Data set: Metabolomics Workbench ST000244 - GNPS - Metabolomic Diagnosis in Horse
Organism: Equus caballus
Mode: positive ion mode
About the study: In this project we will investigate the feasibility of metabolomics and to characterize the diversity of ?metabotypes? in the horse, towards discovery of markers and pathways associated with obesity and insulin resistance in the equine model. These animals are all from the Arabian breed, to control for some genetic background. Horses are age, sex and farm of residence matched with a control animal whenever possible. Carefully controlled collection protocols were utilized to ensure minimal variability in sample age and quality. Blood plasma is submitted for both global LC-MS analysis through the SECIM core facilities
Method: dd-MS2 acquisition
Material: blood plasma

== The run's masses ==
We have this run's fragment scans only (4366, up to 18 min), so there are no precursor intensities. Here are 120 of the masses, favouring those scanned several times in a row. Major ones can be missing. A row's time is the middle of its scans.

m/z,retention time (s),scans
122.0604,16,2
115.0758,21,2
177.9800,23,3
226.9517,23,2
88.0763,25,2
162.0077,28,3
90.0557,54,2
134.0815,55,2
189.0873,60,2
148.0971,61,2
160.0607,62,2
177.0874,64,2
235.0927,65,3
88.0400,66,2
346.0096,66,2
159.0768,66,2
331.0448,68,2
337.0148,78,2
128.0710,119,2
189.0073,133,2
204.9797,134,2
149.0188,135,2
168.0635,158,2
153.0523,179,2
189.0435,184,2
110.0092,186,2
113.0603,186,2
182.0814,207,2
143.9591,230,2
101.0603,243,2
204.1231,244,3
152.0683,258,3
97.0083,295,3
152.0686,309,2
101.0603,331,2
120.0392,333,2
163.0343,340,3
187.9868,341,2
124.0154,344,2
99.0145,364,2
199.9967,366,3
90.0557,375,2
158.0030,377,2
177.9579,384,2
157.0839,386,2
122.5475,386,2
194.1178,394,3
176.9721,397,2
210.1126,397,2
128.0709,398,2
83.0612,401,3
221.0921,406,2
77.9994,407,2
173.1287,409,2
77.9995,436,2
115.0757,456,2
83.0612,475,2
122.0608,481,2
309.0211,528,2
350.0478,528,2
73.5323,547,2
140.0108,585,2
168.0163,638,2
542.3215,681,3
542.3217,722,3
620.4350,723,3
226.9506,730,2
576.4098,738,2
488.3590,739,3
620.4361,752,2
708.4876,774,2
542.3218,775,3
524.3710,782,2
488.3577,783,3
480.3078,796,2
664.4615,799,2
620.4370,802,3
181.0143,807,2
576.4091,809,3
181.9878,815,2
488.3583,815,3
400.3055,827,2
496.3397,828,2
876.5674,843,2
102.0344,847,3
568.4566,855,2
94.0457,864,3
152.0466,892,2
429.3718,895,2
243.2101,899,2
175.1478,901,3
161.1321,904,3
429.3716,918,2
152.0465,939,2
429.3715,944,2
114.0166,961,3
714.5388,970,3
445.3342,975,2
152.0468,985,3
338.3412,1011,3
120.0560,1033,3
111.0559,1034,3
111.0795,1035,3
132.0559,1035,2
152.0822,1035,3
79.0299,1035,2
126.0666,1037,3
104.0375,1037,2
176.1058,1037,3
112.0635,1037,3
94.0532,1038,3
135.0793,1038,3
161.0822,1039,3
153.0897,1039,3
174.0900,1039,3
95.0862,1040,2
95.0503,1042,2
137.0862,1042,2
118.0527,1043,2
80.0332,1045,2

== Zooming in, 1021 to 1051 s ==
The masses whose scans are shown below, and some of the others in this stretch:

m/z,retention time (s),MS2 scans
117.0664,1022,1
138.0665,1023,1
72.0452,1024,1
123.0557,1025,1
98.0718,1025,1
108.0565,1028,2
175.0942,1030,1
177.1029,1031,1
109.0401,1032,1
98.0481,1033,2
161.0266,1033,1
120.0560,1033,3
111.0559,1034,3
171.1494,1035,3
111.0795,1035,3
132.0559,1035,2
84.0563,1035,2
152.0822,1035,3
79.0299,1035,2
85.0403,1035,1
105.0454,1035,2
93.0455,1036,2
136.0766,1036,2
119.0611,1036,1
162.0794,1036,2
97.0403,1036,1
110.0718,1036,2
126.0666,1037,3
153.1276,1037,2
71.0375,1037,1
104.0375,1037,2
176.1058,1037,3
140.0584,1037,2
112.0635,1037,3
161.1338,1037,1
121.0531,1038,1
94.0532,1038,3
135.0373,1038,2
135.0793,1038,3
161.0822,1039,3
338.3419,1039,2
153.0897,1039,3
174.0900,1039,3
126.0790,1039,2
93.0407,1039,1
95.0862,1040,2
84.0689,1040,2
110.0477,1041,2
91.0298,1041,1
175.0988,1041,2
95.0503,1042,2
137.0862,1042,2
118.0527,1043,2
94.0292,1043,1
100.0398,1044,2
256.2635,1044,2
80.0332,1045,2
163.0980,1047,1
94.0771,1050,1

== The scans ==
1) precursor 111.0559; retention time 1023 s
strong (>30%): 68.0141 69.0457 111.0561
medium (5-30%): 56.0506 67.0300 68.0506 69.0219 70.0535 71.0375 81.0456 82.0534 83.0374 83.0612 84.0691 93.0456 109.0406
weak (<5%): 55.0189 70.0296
Ion formula C5H7N2O+; adduct and structure open.
Peak assignments:
m/z 111.0561 precursor
m/z 93.0456 C5H5N2+
m/z 83.0612 C4H7N2+
m/z 81.0456 C4H5N2+
m/z 70.0296 C3H4NO+
m/z 69.0457 C3H5N2+
m/z 68.0506 C4H6N+
m/z 68.0141 C3H2NO+
m/z 67.0300 C3H3N2+
m/z 56.0506 C3H6N+
m/z 55.0189 C3H3O+

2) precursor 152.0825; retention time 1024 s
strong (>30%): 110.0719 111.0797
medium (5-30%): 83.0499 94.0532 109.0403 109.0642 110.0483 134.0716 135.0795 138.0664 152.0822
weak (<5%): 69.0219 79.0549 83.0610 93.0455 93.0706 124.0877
Best ion formula, uncertain: C7H10N3O+.
Peak assignments:
m/z 152.0822 precursor
m/z 138.0664 C6H8N3O+
m/z 135.0795 C7H9N3+•
m/z 134.0716 C7H8N3+
m/z 110.0719 C5H8N3+
m/z 110.0483 C5H6N2O+•
m/z 109.0403 C5H5N2O+
m/z 83.0610 C4H7N2+
m/z 83.0499 C5H7O+

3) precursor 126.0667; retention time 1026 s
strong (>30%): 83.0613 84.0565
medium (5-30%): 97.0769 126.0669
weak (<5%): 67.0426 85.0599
Ion C5H8N3O+, likely [M+H]+ of C5H7N3O; structure open.
Peak assignments:
m/z 126.0669 precursor
m/z 84.0565 C3H6N3+
m/z 83.0613 C4H7N2+

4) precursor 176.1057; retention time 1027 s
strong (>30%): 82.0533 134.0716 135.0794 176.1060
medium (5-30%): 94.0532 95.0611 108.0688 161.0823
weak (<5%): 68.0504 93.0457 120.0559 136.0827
Best ion formula, uncertain: C9H15NNaO+. This ion alone may not settle the call.
Peak assignments:
m/z 176.1060 precursor
m/z 135.0794 C7H12NaO+
m/z 68.0504 C4H6N+

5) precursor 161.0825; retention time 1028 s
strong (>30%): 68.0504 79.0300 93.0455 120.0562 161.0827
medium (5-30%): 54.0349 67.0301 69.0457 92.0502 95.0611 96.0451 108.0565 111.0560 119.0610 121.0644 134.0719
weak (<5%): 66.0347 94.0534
Ion formula C8H9N4+; adduct and structure open.
Peak assignments:
m/z 161.0827 precursor
m/z 134.0719 C7H8N3+
m/z 121.0644 C6H7N3+•
m/z 120.0562 C6H6N3+
m/z 119.0610 C7H7N2+
m/z 108.0565 C5H6N3+
m/z 95.0611 C5H7N2+
m/z 93.0455 C5H5N2+
m/z 92.0502 C6H6N+
m/z 79.0300 C4H3N2+
m/z 69.0457 C3H5N2+
m/z 68.0504 C4H6N+
m/z 67.0301 C3H3N2+
m/z 66.0347 C4H4N+
m/z 54.0349 C3H4N+

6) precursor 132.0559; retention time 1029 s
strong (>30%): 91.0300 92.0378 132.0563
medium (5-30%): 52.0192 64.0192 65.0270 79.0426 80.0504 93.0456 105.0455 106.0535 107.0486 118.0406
Best ion formula, uncertain: C7H6N3+. A better scan would help confirm this.
Peak assignments:
m/z 132.0563 precursor
m/z 118.0406 C6H4N3+
m/z 107.0486 C5H5N3+•
m/z 106.0535 C6H6N2+•
m/z 105.0455 C6H5N2+
m/z 93.0456 C5H5N2+
m/z 92.0378 C5H4N2+•
m/z 91.0300 C5H3N2+
m/z 65.0270 C4H3N+•
m/z 64.0192 C4H2N+
m/z 52.0192 C3H2N+

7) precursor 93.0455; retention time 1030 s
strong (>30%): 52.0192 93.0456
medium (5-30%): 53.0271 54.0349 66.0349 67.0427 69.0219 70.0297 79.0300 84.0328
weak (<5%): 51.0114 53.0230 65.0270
Ion formula C5H5N2+; adduct and structure open.
Peak assignments:
m/z 93.0456 precursor
m/z 79.0300 C4H3N2+
m/z 66.0349 C4H4N+
m/z 54.0349 C3H4N+
m/z 52.0192 C3H2N+

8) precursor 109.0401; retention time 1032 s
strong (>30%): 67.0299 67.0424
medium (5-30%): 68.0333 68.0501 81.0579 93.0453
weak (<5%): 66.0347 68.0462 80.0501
C5H5N2O+ fits the precursor's mass; [M+H]+ of C5H4N2O. Structure not assigned.
Peak assignments:
m/z 67.0299 C3H3N2+

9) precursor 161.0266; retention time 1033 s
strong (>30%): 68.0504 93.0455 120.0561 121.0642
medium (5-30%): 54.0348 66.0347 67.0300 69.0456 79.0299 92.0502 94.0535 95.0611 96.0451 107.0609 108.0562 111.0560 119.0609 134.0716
No confident formula. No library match.

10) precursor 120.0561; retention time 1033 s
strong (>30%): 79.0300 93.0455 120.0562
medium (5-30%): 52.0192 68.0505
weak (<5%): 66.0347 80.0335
Ion formula C6H6N3+; adduct and structure open.
Peak assignments:
m/z 120.0562 precursor
m/z 93.0455 C5H5N2+
m/z 79.0300 C4H3N2+
m/z 66.0347 C4H4N+
m/z 52.0192 C3H2N+

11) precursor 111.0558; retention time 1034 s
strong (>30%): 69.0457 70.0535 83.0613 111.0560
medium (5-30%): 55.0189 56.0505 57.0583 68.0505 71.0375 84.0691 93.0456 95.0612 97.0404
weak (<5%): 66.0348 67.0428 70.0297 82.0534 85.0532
Ion formula C5H7N2O+; adduct and structure open.
Peak assignments:
m/z 111.0560 precursor
m/z 97.0404 C4H5N2O+
m/z 93.0456 C5H5N2+
m/z 83.0613 C4H7N2+
m/z 70.0297 C3H4NO+
m/z 69.0457 C3H5N2+
m/z 68.0505 C4H6N+
m/z 66.0348 C4H4N+
m/z 56.0505 C3H6N+
m/z 55.0189 C3H3O+

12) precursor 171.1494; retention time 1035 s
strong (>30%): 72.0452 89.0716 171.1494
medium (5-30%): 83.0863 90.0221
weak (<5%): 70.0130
Ion C9H19N2O+, likely [M+H]+ of C9H18N2O; structure open.
Ranked candidates for C9H18N2O [M+H]+:
3-Cyclohexyl-1,1-dimethylurea, CN(C)C(=O)NC1CCCCC1 23%
something else 77%
Peak assignments:
m/z 171.1494 precursor
m/z 89.0716 C3H9N2O+
m/z 83.0863 C6H11+
m/z 72.0452 C3H6NO+

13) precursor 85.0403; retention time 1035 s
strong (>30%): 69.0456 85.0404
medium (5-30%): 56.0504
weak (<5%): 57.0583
Best ion formula, uncertain: C3H5N2O+.

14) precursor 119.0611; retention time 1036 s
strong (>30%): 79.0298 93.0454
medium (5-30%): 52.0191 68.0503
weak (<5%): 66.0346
Best ion formula, uncertain: C7H7N2+.
Peak assignments:
m/z 93.0454 C5H5N2+
m/z 79.0298 C4H3N2+
m/z 52.0191 C3H2N+

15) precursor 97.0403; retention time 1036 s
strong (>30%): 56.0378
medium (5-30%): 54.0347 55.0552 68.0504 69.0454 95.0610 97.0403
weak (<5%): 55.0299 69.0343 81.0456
Best ion formula, uncertain: C4H5N2O+. May be an in-source fragment.
Peak assignments:
m/z 97.0403 precursor
m/z 69.0454 C3H5N2+
m/z 54.0347 C3H4N+

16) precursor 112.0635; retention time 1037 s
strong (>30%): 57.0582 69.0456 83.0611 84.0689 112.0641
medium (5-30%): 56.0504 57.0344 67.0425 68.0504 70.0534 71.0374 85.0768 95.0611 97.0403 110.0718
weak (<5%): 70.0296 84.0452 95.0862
Mass differences fit CO to 84.0689, C2H2O to 70.0534. Fragments with one fitting formula: 97.0403 C4H5N2O+, 95.0611 C5H7N2+, 83.0611 C4H7N2+, 69.0456 C3H5N2+, 68.0504 C4H6N+, 57.0344 C3H5O+, 56.0504 C3H6N+. No confident formula. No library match.

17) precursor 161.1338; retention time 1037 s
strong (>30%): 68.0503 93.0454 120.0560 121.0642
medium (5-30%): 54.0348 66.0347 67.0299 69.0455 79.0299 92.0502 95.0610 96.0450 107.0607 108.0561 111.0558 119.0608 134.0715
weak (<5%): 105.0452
No confident formula. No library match.

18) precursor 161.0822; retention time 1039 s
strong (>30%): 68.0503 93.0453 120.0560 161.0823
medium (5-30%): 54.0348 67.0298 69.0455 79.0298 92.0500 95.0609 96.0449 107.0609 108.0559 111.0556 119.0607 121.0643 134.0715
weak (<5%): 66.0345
Ion formula C8H9N4+; adduct and structure open.
Peak assignments:
m/z 161.0823 precursor
m/z 134.0715 C7H8N3+
m/z 121.0643 C6H7N3+•
m/z 120.0560 C6H6N3+
m/z 119.0607 C7H7N2+
m/z 108.0559 C5H6N3+
m/z 107.0609 C6H7N2+
m/z 95.0609 C5H7N2+
m/z 93.0453 C5H5N2+
m/z 92.0500 C6H6N+
m/z 79.0298 C4H3N2+
m/z 69.0455 C3H5N2+
m/z 68.0503 C4H6N+
m/z 67.0298 C3H3N2+
m/z 66.0345 C4H4N+
m/z 54.0348 C3H4N+

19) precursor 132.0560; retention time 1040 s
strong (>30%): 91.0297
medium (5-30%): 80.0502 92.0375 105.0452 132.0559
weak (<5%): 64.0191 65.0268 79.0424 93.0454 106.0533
Ion formula C7H6N3+; adduct and structure open.
Peak assignments:
m/z 132.0559 precursor
m/z 105.0452 C6H5N2+
m/z 93.0454 C5H5N2+
m/z 92.0375 C5H4N2+•
m/z 91.0297 C5H3N2+
m/z 64.0191 C4H2N+

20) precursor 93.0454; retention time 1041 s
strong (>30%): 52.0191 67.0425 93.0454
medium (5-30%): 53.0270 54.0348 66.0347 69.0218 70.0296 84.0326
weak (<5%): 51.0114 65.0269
Ion formula C5H5N2+; adduct and structure open.
Peak assignments:
m/z 93.0454 precursor
m/z 66.0347 C4H4N+
m/z 54.0348 C3H4N+
m/z 52.0191 C3H2N+

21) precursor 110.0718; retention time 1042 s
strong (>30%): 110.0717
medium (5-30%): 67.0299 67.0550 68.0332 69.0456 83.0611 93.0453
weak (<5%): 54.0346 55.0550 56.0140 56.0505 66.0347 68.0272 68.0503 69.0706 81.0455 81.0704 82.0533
Ion C5H8N3+, likely [M+H]+ of C5H7N3; structure open.
Ranked candidates for C5H7N3 [M+H]+:
3,4-diaminopyridine, N=c1cc[nH]cc1N 21%
3,5-dimethylpyrazol-4-imine, CC1=NN=C(C)C1=N 5%
1H-1,4-diazepin-6-amine, NC1=CNC=CN=C1 3%
something else 71%
Peak assignments:
m/z 110.0717 precursor
m/z 93.0453 C5H5N2+
m/z 83.0611 C4H7N2+
m/z 81.0455 C4H5N2+
m/z 69.0456 C3H5N2+
m/z 68.0503 C4H6N+
m/z 67.0299 C3H3N2+
m/z 66.0347 C4H4N+
m/z 56.0505 C3H6N+
m/z 55.0550 C4H7+
m/z 54.0346 C3H4N+

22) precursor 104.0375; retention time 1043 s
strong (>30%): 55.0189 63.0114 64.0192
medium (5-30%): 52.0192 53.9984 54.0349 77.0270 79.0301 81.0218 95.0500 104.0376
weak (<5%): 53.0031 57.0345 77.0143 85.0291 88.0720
Mass differences fit HCN to 77.0270. Fragments with one fitting formula: 64.0192 C4H2N+, 52.0192 C3H2N+. No confident formula. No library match.

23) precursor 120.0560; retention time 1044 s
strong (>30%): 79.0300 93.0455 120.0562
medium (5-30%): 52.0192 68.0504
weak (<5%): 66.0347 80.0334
Ion formula C6H6N3+; adduct and structure open.
Peak assignments:
m/z 120.0562 precursor
m/z 93.0455 C5H5N2+
m/z 79.0300 C4H3N2+
m/z 66.0347 C4H4N+
m/z 52.0192 C3H2N+

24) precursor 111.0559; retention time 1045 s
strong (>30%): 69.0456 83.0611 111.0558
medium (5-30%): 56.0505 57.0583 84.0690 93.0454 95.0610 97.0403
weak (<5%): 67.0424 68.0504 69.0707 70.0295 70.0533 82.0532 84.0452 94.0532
Ion formula C5H7N2O+; adduct and structure open.
Ranked candidates:
1-methylpyrimidin-1-ium-5-ol, C[n+]1cncc(O)c1 as [M]+ 8%
4-methyl-1H-pyrazin-4-ium-2-one, C[n+]1ccnc([O-])c1 as [M]+ 5%
something else 87%
Peak assignments:
m/z 111.0558 precursor
m/z 97.0403 C4H5N2O+
m/z 93.0454 C5H5N2+
m/z 83.0611 C4H7N2+
m/z 70.0295 C3H4NO+
m/z 69.0456 C3H5N2+
m/z 56.0505 C3H6N+

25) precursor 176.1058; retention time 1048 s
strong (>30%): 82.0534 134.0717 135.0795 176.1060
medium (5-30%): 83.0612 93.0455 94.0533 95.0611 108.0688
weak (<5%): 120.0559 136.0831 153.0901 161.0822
Best ion formula, uncertain: C9H15NNaO+. This ion alone may not settle the call.

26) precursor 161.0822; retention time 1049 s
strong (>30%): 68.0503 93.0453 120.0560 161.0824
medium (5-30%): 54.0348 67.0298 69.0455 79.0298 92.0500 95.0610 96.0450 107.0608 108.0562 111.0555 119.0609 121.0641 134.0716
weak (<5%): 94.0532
Ion formula C8H9N4+; adduct and structure open.
Peak assignments:
m/z 161.0824 precursor
m/z 134.0716 C7H8N3+
m/z 121.0641 C6H7N3+•
m/z 120.0560 C6H6N3+
m/z 119.0609 C7H7N2+
m/z 108.0562 C5H6N3+
m/z 107.0608 C6H7N2+
m/z 95.0610 C5H7N2+
m/z 93.0453 C5H5N2+
m/z 92.0500 C6H6N+
m/z 79.0298 C4H3N2+
m/z 69.0455 C3H5N2+
m/z 68.0503 C4H6N+
m/z 67.0298 C3H3N2+
m/z 54.0348 C3H4N+

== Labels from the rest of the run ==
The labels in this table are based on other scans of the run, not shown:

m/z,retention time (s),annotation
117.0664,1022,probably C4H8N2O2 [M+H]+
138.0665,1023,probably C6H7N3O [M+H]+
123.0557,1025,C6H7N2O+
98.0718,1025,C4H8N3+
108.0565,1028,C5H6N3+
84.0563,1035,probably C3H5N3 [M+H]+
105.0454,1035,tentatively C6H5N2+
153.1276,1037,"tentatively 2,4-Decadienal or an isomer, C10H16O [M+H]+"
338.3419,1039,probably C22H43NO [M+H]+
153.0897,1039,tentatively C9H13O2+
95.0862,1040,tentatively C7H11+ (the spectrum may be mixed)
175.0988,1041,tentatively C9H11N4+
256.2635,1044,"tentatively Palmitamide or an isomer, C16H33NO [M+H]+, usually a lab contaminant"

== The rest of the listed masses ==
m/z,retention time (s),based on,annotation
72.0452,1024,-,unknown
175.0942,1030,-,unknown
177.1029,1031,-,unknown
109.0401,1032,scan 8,probably C5H4N2O [M+H]+
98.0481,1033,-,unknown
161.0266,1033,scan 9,unknown
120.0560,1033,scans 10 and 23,C6H6N3+
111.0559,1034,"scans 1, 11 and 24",C5H7N2O+
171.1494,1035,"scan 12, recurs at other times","probably C9H18N2O [M+H]+ (perhaps background, or a peak's tail)"
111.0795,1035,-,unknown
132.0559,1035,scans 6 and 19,tentatively C7H6N3+
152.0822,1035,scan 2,tentatively C7H10N3O+
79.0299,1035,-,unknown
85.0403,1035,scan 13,tentatively C3H5N2O+
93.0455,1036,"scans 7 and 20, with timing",probably [M+H-NH3]+ of the molecule that gives 110.0718 (C5H7N3)
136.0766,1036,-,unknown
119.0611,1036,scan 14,tentatively C7H7N2+
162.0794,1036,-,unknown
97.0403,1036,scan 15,tentatively C4H5N2O+
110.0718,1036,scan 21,probably C5H7N3 [M+H]+
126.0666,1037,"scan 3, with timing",probably [M+NH4]+ of the molecule that gives 109.0401 (C5H4N2O)
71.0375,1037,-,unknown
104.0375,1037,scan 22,unknown
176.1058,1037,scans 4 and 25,tentatively C9H15NNaO+
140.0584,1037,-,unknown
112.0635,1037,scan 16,unknown
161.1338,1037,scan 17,unknown
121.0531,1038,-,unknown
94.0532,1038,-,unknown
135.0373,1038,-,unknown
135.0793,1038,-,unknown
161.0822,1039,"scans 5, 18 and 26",C8H9N4+
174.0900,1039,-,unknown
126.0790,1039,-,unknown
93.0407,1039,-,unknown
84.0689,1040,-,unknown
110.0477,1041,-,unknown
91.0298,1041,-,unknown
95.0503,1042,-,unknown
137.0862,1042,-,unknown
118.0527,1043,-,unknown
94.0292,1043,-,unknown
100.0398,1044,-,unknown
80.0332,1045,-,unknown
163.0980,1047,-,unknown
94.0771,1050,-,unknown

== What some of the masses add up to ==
- At 1032 s, 2 masses probably come from one molecule, C5H4N2O: 109.0401 [M+H]+ and 126.0666 [M+NH4]+.
- At 1036 s, 2 masses probably come from one molecule, C5H7N3: 110.0718 [M+H]+ and 93.0455 [M+H-NH3]+.